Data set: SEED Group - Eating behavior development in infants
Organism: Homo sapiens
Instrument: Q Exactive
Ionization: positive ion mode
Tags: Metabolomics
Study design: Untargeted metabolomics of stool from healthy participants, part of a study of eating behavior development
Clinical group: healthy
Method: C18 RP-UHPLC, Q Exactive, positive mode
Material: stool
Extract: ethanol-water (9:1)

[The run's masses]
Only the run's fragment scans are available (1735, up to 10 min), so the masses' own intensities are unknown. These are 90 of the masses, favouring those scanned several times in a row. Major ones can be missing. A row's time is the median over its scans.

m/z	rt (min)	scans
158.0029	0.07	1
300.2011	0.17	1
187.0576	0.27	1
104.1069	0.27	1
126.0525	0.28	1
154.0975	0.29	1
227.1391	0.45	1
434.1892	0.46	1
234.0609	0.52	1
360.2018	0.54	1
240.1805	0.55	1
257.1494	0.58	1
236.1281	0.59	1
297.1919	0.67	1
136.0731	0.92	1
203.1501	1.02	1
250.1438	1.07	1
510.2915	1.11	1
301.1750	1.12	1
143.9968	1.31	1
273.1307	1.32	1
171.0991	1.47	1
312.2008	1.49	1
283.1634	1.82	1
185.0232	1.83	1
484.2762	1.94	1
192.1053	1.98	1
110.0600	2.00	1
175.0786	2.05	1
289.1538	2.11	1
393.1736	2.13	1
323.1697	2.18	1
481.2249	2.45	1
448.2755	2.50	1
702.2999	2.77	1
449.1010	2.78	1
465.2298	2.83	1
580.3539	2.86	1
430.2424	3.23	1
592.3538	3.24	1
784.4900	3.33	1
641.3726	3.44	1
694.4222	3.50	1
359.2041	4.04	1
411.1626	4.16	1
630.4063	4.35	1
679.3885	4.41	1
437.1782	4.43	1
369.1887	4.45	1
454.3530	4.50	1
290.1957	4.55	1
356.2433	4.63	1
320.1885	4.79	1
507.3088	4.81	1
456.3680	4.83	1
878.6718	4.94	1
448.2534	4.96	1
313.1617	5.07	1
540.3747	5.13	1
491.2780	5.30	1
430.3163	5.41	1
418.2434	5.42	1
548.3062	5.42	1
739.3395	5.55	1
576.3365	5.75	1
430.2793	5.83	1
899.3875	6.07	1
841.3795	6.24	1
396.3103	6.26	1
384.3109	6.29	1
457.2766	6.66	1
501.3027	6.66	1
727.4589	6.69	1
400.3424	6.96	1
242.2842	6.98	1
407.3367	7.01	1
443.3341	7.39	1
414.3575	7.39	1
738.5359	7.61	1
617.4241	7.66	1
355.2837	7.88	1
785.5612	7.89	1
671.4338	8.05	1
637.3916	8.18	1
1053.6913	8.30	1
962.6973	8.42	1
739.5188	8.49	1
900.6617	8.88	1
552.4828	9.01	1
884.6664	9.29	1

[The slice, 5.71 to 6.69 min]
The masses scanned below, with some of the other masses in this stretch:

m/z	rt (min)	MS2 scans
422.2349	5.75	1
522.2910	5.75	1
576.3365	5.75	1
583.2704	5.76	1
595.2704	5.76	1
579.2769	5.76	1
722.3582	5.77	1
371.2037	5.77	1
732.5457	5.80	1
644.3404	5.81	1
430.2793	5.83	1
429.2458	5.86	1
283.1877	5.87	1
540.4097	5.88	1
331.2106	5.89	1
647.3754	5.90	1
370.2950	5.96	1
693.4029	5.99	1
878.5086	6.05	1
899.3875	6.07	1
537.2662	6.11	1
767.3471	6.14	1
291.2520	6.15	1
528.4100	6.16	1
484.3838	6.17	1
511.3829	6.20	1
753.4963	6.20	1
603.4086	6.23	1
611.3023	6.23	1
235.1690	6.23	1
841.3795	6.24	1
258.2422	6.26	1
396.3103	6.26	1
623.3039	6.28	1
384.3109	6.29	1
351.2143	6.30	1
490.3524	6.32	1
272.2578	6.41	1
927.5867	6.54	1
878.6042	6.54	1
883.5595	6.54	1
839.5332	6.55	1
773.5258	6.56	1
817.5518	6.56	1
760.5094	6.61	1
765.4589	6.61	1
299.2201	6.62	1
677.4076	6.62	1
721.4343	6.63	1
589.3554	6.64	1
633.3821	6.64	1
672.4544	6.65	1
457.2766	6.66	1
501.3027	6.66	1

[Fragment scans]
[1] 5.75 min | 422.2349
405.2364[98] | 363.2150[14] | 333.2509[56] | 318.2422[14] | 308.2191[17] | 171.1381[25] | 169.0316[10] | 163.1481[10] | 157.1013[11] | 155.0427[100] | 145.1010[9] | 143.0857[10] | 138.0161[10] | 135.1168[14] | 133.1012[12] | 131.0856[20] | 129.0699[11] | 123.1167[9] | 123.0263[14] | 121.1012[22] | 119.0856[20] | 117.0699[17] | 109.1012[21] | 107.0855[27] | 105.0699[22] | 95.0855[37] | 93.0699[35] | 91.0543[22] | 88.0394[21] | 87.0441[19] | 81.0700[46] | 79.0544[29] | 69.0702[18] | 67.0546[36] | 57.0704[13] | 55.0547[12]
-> Tentative composition C23H36NO4S+. A better scan would help confirm this. Estimated probability 0.85.
Peaks:
318.2422: C20H32NO2+
171.1381: C10H19O2+
169.0316: C8H9O2S+
163.1481: C12H19+
157.1013: C12H13+
145.1010: C11H13+
143.0857: C11H11+
135.1168: C10H15+
131.0856: C10H11+
129.0699: C10H9+
123.1167: C9H15+
123.0263: C7H7S+
121.1012: C9H13+
119.0856: C9H11+
117.0699: C9H9+
109.1012: C8H13+
107.0855: C8H11+
105.0699: C8H9+
95.0855: C7H11+
93.0699: C7H9+
91.0543: C7H7+
88.0394: C3H6NO2+
87.0441: C4H7O2+
81.0700: C6H9+
79.0544: C6H7+
69.0702: C5H9+
67.0546: C5H7+
57.0704: C4H9+
55.0547: C4H7+

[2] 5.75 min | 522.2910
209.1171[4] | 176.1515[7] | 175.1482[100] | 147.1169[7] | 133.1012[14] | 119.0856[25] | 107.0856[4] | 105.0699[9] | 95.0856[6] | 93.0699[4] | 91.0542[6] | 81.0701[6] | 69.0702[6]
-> C24H44NO11+; most likely C24H40O11 as [M+NH4]+. No structure assigned. Estimated probability 0.77.
Peaks:
209.1171: C12H17O3+
175.1482: C13H19+
147.1169: C11H15+
119.0856: C9H11+
107.0856: C8H11+
105.0699: C8H9+
95.0856: C7H11+
93.0699: C7H9+
91.0542: C7H7+
81.0701: C6H9+
69.0702: C5H9+

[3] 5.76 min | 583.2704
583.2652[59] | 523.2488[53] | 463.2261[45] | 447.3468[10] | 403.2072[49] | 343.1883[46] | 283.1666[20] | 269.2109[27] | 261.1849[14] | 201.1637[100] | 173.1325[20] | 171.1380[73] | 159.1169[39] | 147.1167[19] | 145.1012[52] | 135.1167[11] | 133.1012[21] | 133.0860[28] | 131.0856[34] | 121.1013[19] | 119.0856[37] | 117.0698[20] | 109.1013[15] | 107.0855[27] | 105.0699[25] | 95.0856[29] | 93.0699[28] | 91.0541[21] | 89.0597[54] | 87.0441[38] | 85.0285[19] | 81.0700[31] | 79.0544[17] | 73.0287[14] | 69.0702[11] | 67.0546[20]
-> Precursor loses C2H4O2 to 523.2488, C6H12O6 to 403.2072. By mass alone: 173.1325 C13H17+, 159.1169 C12H15+, 147.1167 C11H15+, 145.1012 C11H13+, 135.1167 C10H15+, 131.0856 C10H11+, 121.1013 C9H13+, 119.0856 C9H11+, 117.0698 C9H9+, 109.1013 C8H13+, 107.0855 C8H11+, 105.0699 C8H9+, 95.0856 C7H11+, 93.0699 C7H9+, 91.0541 C7H7+, 89.0597 C4H9O2+, 87.0441 C4H7O2+, 85.0285 C4H5O2+, 81.0700 C6H9+, 79.0544 C6H7+, 73.0287 C3H5O2+, 69.0702 C5H9+, 67.0546 C5H7+. Often a marker: 91.0541 (benzyl or tropylium), 89.0597 (polyethylene glycol unit); isomers are possible.

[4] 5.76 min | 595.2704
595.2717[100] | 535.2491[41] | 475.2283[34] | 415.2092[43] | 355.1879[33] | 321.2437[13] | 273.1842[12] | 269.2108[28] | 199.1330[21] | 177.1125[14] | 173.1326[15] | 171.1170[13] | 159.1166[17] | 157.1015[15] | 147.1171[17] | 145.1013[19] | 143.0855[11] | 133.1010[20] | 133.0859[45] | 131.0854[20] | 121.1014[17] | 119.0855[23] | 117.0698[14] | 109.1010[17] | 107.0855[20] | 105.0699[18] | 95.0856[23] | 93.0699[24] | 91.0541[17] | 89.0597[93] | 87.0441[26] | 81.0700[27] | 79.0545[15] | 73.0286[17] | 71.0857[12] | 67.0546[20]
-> Candidate ion formulas, none certain: C25H43N2O14+, score 0.44. Precursor loses C2H4O2 to 535.2491, C6H12O6 to 415.2092. By mass alone: 173.1326 C13H17+, 171.1170 C13H15+, 159.1166 C12H15+, 157.1015 C12H13+, 147.1171 C11H15+, 145.1013 C11H13+, 143.0855 C11H11+, 131.0854 C10H11+, 121.1014 C9H13+, 119.0855 C9H11+, 117.0698 C9H9+, 109.1010 C8H13+, 107.0855 C8H11+, 105.0699 C8H9+, 95.0856 C7H11+, 93.0699 C7H9+, 91.0541 C7H7+, 89.0597 C4H9O2+, 87.0441 C4H7O2+, 81.0700 C6H9+, 79.0545 C6H7+, 73.0286 C3H5O2+, 71.0857 C5H11+, 67.0546 C5H7+. Often a marker: 91.0541 (benzyl or tropylium), 89.0597 (polyethylene glycol unit); isomers are possible.

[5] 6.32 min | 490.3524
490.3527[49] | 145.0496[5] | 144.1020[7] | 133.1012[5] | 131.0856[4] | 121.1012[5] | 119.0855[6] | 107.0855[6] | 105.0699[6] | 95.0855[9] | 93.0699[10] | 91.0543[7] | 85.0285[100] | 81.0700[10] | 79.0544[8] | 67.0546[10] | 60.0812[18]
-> A weak lead: CAR 22:5;O, C29H47NO5, [M+H]+. Estimated probability 0.51.
Peaks:
490.3527: C29H48NO5+ precursor
145.0496: C6H9O4+
144.1020: C7H14NO2+
131.0856: C10H11+
121.1012: C9H13+
119.0855: C9H11+
107.0855: C8H11+
105.0699: C8H9+
95.0855: C7H11+
93.0699: C7H9+
91.0543: C7H7+
85.0285: C4H5O2+
81.0700: C6H9+
79.0544: C6H7+
67.0546: C5H7+
60.0812: C3H10N+

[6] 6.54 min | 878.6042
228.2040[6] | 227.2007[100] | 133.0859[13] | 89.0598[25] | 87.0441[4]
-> [M+NH4]+ of C42H84O17; probably CCCCCCCCCCCC(=O)OCCOCCOCCOCCOCCOCCOCCOCCOCCOCCOCCOCCOCCOCCOCCO or a near isomer. Estimated probability 0.75. Class: Fatty Acyls.
Peaks:
227.2007: C14H27O2+
89.0598: C4H9O2+
87.0441: C4H7O2+

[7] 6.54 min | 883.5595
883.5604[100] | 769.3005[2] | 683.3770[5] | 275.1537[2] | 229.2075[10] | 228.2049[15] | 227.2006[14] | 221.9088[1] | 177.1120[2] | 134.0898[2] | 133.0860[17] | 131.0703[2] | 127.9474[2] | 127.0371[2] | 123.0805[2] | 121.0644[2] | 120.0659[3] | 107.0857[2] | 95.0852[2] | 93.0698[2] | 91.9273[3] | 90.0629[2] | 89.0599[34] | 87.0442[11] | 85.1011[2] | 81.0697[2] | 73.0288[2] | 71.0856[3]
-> Elutes with scan 6, and together they fit one molecule, C42H84O17, as [M+NH4]+ there and [M+Na]+ here. Tentatively CCCCCCCCCCCC(=O)OCCOCCOCCOCCOCCOCCOCCOCCOCCOCCOCCOCCOCCOCCOCCO or a related isomer (C42H84O17, [M+Na]+). Estimated probability 0.69.
Peaks:
883.5604: C42H84NaO17+ precursor
227.2006: C14H27O2+
177.1120: C8H17O4+
131.0703: C6H11O3+
127.0371: C4H8NaO3+
123.0805: C8H11O+
121.0644: C8H9O+
107.0857: C8H11+
95.0852: C7H11+
93.0698: C7H9+
89.0599: C4H9O2+
87.0442: C4H7O2+
85.1011: C6H13+
81.0697: C6H9+
73.0288: C3H5O2+
71.0856: C5H11+

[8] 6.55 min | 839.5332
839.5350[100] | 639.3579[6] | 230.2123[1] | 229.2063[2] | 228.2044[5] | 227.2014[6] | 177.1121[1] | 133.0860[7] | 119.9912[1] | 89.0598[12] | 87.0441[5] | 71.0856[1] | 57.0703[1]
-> Tentatively CCCCCCCCCCCC(=O)OCCOCCOCCOCCOCCOCCOCCOCCOCCOCCOCCOCCOCCOCCO or a related isomer (C40H80O16, [M+Na]+). Estimated probability 0.60.
Peaks:
839.5350: C40H80NaO16+ precursor
639.3579: C28H56NaO14+
227.2014: C14H27O2+
177.1121: C8H17O4+
89.0598: C4H9O2+
87.0441: C4H7O2+
71.0856: C5H11+
57.0703: C4H9+

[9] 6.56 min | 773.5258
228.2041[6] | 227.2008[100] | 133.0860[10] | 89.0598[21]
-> [M+H]+ of C38H76O15; probably CCCCCCCCCCCC(=O)OCCOCCOCCOCCOCCOCCOCCOCCOCCOCCOCCOCCOCCO or a near isomer. Estimated probability 0.73. Class: Fatty Acyls.
Peaks:
227.2008: C14H27O2+
89.0598: C4H9O2+

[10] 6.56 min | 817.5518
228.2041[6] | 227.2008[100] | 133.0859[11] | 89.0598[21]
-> Comes out with scan 8, and together they fit one molecule, C40H80O16, as [M+Na]+ there and [M+H]+ here. Tentatively CCCCCCCCCCCC(=O)OCCOCCOCCOCCOCCOCCOCCOCCOCCOCCOCCOCCOCCOCCO or a related isomer (C40H80O16, [M+H]+). Estimated probability 0.66.
Peaks:
227.2008: C14H27O2+
89.0598: C4H9O2+

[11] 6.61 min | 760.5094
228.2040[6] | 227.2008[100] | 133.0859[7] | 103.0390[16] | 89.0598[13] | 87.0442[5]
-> Tentatively CCCCCCCCCCCC(=O)OCCOCCOCCOCCOCCOCCOCCOCCOCCOCCOCCOCC(=O)O or a related isomer (C36H70O15, [M+NH4]+). Estimated probability 0.67. Class: Carboxylic acids and derivatives.
Peaks:
227.2008: C14H27O2+
103.0390: C4H7O3+
89.0598: C4H9O2+
87.0442: C4H7O2+

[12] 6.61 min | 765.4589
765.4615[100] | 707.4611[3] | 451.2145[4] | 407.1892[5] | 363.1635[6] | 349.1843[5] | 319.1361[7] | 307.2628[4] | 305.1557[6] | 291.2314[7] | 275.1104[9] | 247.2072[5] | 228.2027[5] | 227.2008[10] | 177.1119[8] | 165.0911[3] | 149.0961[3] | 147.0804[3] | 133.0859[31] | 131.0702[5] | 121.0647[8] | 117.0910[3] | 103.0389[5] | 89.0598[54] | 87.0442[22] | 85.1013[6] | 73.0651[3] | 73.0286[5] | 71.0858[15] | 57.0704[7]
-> Tentatively CCCCCCCCCCCC(=O)OCCOCCOCCOCCOCCOCCOCCOCCOCCOCCOCCOCC(=O)O or a related isomer (C36H70O15, [M+Na]+). Estimated probability 0.55.
Peaks:
765.4615: C36H70NaO15+ precursor
707.4611: C36H67O13+
451.2145: C18H36NaO11+
319.1361: C12H24NaO8+
307.2628: C20H35O2+
305.1557: C12H26NaO7+
291.2314: C19H31O2+
275.1104: C10H20NaO7+
227.2008: C14H27O2+
177.1119: C8H17O4+
165.0911: C10H13O2+
149.0961: C10H13O+
147.0804: C10H11O+
131.0702: C6H11O3+
121.0647: C8H9O+
117.0910: C6H13O2+
103.0389: C4H7O3+
89.0598: C4H9O2+
87.0442: C4H7O2+
85.1013: C6H13+
73.0651: C4H9O+
73.0286: C3H5O2+
71.0858: C5H11+
57.0704: C4H9+

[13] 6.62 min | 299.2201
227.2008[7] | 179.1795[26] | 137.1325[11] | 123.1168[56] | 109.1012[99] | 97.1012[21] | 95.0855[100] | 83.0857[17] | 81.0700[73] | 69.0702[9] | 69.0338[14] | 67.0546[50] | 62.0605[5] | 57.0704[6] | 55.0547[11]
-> C17H31O4+; most likely C17H30O4 as [M+H]+. No structure assigned. Estimated probability 0.85.
Peaks:
227.2008: C14H27O2+
179.1795: C13H23+
137.1325: C10H17+
123.1168: C9H15+
109.1012: C8H13+
97.1012: C7H13+
95.0855: C7H11+
83.0857: C6H11+
81.0700: C6H9+
69.0702: C5H9+
69.0338: C4H5O+
67.0546: C5H7+
57.0704: C4H9+
55.0547: C4H7+

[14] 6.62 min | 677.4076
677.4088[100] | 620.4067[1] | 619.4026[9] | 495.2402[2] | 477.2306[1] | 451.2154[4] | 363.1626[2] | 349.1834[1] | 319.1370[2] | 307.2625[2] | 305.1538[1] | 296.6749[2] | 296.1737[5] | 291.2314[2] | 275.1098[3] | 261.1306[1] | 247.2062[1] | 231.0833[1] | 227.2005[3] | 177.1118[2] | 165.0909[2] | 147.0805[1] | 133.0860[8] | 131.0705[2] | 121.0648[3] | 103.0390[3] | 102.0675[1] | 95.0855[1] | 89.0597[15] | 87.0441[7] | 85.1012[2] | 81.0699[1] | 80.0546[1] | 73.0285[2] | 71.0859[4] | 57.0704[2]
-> Tentatively CCCCCCCCCCCC(=O)OCCOCCOCCOCCOCCOCCOCCOCCOCCOCC(=O)O or a related isomer (C32H62O13, [M+Na]+). Estimated probability 0.64.
Peaks:
677.4088: C32H62NaO13+ precursor
495.2402: C20H40NaO12+
477.2306: C20H38NaO11+
363.1626: C14H28NaO9+
349.1834: C14H30NaO8+
319.1370: C12H24NaO8+
307.2625: C20H35O2+
305.1538: C21H21O2+
291.2314: C19H31O2+
275.1098: C10H20NaO7+
261.1306: C10H22NaO6+
247.2062: C17H27O+
231.0833: C8H16NaO6+
227.2005: C14H27O2+
177.1118: C8H17O4+
165.0909: C10H13O2+
147.0805: C10H11O+
131.0705: C6H11O3+
121.0648: C8H9O+
103.0390: C4H7O3+
95.0855: C7H11+
89.0597: C4H9O2+
87.0441: C4H7O2+
85.1012: C6H13+
81.0699: C6H9+
73.0285: C3H5O2+
71.0859: C5H11+
57.0704: C4H9+

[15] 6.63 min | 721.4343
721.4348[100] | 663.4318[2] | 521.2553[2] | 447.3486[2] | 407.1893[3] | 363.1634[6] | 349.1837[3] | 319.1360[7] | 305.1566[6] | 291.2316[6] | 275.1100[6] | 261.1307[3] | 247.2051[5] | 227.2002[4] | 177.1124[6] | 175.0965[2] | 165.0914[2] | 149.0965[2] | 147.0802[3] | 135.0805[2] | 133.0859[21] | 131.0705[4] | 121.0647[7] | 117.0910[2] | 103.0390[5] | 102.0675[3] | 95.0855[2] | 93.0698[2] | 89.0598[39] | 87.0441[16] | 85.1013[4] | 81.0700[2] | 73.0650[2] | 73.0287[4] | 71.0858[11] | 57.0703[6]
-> [M+Na]+ of C34H66O14; probably CCCCCCCCCCCC(=O)OCCOCCOCCOCCOCCOCCOCCOCCOCCOCCOCC(=O)O or a near isomer. Estimated probability 0.72.
Peaks:
721.4348: C34H66NaO14+ precursor
521.2553: C22H42NaO12+
349.1837: C14H30NaO8+
319.1360: C12H24NaO8+
305.1566: C12H26NaO7+
291.2316: C19H31O2+
275.1100: C10H20NaO7+
261.1307: C10H22NaO6+
247.2051: C17H27O+
227.2002: C14H27O2+
177.1124: C8H17O4+
175.0965: C8H15O4+
165.0914: C10H13O2+
149.0965: C10H13O+
147.0802: C10H11O+
135.0805: C9H11O+
131.0705: C6H11O3+
121.0647: C8H9O+
117.0910: C6H13O2+
103.0390: C4H7O3+
95.0855: C7H11+
93.0698: C7H9+
89.0598: C4H9O2+
87.0441: C4H7O2+
85.1013: C6H13+
81.0700: C6H9+
73.0650: C4H9O+
73.0287: C3H5O2+
71.0858: C5H11+
57.0703: C4H9+

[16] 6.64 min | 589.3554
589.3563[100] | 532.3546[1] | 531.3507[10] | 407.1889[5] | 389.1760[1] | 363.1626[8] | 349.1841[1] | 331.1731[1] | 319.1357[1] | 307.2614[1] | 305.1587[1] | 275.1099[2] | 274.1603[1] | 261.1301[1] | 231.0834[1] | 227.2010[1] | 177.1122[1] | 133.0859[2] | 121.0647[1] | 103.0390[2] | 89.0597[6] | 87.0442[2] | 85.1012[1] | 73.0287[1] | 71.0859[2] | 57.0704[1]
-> Tentatively CCCCCCCCCCCC(=O)OCCOCCOCCOCCOCCOCCOCCOCC(=O)O or a related isomer (C28H54O11, [M+Na]+). Estimated probability 0.70.
Peaks:
589.3563: C28H54NaO11+ precursor
407.1889: C16H32NaO10+
363.1626: C14H28NaO9+
331.1731: C14H28NaO7+
319.1357: C12H24NaO8+
307.2614: C18H36NaO2+
275.1099: C10H20NaO7+
261.1301: C10H22NaO6+
231.0834: C8H16NaO6+
227.2010: C14H27O2+
177.1122: C8H17O4+
121.0647: C8H9O+
103.0390: C4H7O3+
89.0597: C4H9O2+
87.0442: C4H7O2+
85.1012: C6H13+
73.0287: C3H5O2+
71.0859: C5H11+
57.0704: C4H9+

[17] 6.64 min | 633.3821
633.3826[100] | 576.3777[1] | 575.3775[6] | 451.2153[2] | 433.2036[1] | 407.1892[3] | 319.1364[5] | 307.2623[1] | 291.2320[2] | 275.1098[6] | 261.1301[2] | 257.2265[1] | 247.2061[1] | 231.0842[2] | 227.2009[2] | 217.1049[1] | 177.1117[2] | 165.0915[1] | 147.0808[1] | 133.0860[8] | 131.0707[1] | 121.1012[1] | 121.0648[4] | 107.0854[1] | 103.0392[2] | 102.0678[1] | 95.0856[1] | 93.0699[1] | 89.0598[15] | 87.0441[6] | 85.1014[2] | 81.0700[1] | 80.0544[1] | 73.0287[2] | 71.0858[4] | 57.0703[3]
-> Tentatively CCCCCCCCCCCC(=O)OCCOCCOCCOCCOCCOCCOCCOCCOCC(=O)O or a related isomer (C30H58O12, [M+Na]+). Another ion of the same compound would help confirm this. Estimated probability 0.55.
Peaks:
633.3826: C30H58NaO12+ precursor
433.2036: C18H34NaO10+
319.1364: C12H24NaO8+
291.2320: C19H31O2+
275.1098: C10H20NaO7+
261.1301: C10H22NaO6+
257.2265: C19H29+
247.2061: C17H27O+
231.0842: C8H16NaO6+
227.2009: C14H27O2+
217.1049: C8H18NaO5+
177.1117: C8H17O4+
165.0915: C10H13O2+
147.0808: C10H11O+
131.0707: C6H11O3+
121.1012: C9H13+
121.0648: C8H9O+
107.0854: C8H11+
103.0392: C4H7O3+
95.0856: C7H11+
93.0699: C7H9+
89.0598: C4H9O2+
87.0441: C4H7O2+
85.1014: C6H13+
81.0700: C6H9+
73.0287: C3H5O2+
71.0858: C5H11+
57.0703: C4H9+

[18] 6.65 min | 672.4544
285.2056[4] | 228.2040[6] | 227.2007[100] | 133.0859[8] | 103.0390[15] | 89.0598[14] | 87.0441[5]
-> Comes out with scan 14, and the two masses fit one molecule, C32H62O13, as [M+Na]+ there and [M+NH4]+ here. Tentatively CCCCCCCCCCCC(=O)OCCOCCOCCOCCOCCOCCOCCOCCOCCOCC(=O)O or a related isomer (C32H62O13, [M+NH4]+). A better scan would help confirm this. Estimated probability 0.58.
Peaks:
285.2056: C16H29O4+
227.2007: C14H27O2+
103.0390: C4H7O3+
89.0598: C4H9O2+
87.0441: C4H7O2+

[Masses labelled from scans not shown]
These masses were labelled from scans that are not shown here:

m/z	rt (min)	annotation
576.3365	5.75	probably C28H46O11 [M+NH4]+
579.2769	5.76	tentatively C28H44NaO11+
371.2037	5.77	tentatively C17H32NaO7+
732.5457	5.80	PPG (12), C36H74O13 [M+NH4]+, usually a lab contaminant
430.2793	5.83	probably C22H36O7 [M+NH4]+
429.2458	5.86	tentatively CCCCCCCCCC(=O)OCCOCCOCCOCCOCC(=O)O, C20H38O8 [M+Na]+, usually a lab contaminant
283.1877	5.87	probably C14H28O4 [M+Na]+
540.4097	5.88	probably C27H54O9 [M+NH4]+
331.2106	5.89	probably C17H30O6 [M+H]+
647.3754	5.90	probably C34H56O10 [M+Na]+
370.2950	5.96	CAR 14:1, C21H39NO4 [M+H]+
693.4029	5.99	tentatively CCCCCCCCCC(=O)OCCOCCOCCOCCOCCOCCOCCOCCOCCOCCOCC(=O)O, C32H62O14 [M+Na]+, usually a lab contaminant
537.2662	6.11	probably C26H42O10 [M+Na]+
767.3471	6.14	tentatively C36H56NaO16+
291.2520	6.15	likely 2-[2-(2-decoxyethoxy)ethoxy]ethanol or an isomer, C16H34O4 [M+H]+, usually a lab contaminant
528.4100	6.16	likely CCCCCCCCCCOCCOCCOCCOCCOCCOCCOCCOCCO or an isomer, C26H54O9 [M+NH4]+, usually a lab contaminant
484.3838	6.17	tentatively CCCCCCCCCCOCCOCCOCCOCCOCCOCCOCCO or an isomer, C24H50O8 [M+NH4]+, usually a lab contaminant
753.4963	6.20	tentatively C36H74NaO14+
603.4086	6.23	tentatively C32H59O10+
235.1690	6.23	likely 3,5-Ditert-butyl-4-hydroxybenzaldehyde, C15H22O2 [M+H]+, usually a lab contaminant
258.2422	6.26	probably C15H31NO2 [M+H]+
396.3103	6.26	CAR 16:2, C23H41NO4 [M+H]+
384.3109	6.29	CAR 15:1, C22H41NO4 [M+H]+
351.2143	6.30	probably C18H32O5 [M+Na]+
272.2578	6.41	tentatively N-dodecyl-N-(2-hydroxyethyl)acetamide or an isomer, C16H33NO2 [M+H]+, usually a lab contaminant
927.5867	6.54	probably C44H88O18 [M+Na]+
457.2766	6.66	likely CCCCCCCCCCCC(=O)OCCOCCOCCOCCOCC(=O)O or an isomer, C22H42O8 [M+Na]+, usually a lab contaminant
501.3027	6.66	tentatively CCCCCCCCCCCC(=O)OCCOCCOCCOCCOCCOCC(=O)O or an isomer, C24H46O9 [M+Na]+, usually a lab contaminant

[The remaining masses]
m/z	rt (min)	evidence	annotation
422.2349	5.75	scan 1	tentatively C23H36NO4S+
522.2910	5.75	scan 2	probably C24H40O11 [M+NH4]+
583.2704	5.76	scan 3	unassigned
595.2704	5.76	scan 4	unassigned
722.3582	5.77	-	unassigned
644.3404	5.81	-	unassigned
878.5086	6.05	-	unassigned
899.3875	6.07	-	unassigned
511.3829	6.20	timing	probably [M+H]+ of the molecule that gives 528.4100 (likely CCCCCCCCCCOCCOCCOCCOCCOCCOCCOCCOCCO or an isomer), usually a lab contaminant
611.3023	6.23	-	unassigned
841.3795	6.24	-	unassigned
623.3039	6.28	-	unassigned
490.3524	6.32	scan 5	tentatively CAR 22:5;O, C29H47NO5 [M+H]+
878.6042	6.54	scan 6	likely CCCCCCCCCCCC(=O)OCCOCCOCCOCCOCCOCCOCCOCCOCCOCCOCCOCCOCCOCCOCCO or an isomer, C42H84O17 [M+NH4]+, usually a lab contaminant
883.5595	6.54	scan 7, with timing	probably [M+Na]+ of the molecule that gives 878.6042 (C42H84O17), usually a lab contaminant
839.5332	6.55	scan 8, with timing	probably [M+Na]+ of the molecule that gives 817.5518 (C40H80O16), usually a lab contaminant
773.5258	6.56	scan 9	likely CCCCCCCCCCCC(=O)OCCOCCOCCOCCOCCOCCOCCOCCOCCOCCOCCOCCOCCO or an isomer, C38H76O15 [M+H]+, usually a lab contaminant
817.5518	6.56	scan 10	tentatively CCCCCCCCCCCC(=O)OCCOCCOCCOCCOCCOCCOCCOCCOCCOCCOCCOCCOCCOCCO or an isomer, C40H80O16 [M+H]+, usually a lab contaminant
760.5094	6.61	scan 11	tentatively CCCCCCCCCCCC(=O)OCCOCCOCCOCCOCCOCCOCCOCCOCCOCCOCCOCC(=O)O or an isomer, C36H70O15 [M+NH4]+, usually a lab contaminant
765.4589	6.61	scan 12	tentatively CCCCCCCCCCCC(=O)OCCOCCOCCOCCOCCOCCOCCOCCOCCOCCOCCOCC(=O)O or an isomer, C36H70O15 [M+Na]+, usually a lab contaminant
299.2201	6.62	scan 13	probably C17H30O4 [M+H]+
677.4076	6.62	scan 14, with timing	probably [M+Na]+ of the molecule that gives 672.4544 (C32H62O13), usually a lab contaminant
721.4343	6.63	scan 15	likely CCCCCCCCCCCC(=O)OCCOCCOCCOCCOCCOCCOCCOCCOCCOCCOCC(=O)O or an isomer, C34H66O14 [M+Na]+, usually a lab contaminant
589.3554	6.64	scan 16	tentatively CCCCCCCCCCCC(=O)OCCOCCOCCOCCOCCOCCOCCOCC(=O)O or an isomer, C28H54O11 [M+Na]+, usually a lab contaminant
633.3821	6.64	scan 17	tentatively CCCCCCCCCCCC(=O)OCCOCCOCCOCCOCCOCCOCCOCCOCC(=O)O or an isomer, C30H58O12 [M+Na]+, usually a lab contaminant
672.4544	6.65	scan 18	tentatively CCCCCCCCCCCC(=O)OCCOCCOCCOCCOCCOCCOCCOCCOCCOCC(=O)O or an isomer, C32H62O13 [M+NH4]+, usually a lab contaminant

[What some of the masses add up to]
- At 6.16 min, 2 masses probably come from one molecule, likely CCCCCCCCCCOCCOCCOCCOCCOCCOCCOCCOCCO or an isomer (C26H54O9), usually a lab contaminant: 528.4100 [M+NH4]+ and 511.3829 [M+H]+.
- At 6.54 min, 2 masses probably come from one molecule, likely CCCCCCCCCCCC(=O)OCCOCCOCCOCCOCCOCCOCCOCCOCCOCCOCCOCCOCCOCCOCCO or an isomer (C42H84O17), usually a lab contaminant: 878.6042 [M+NH4]+ and 883.5595 [M+Na]+.
- At 6.56 min, 2 masses probably come from one molecule, tentatively CCCCCCCCCCCC(=O)OCCOCCOCCOCCOCCOCCOCCOCCOCCOCCOCCOCCOCCOCCO or an isomer (C40H80O16), usually a lab contaminant: 817.5518 [M+H]+ and 839.5332 [M+Na]+.
- At 6.65 min, 2 masses probably come from one molecule, tentatively CCCCCCCCCCCC(=O)OCCOCCOCCOCCOCCOCCOCCOCCOCCOCC(=O)O or an isomer (C32H62O13), usually a lab contaminant: 672.4544 [M+NH4]+ and 677.4076 [M+Na]+.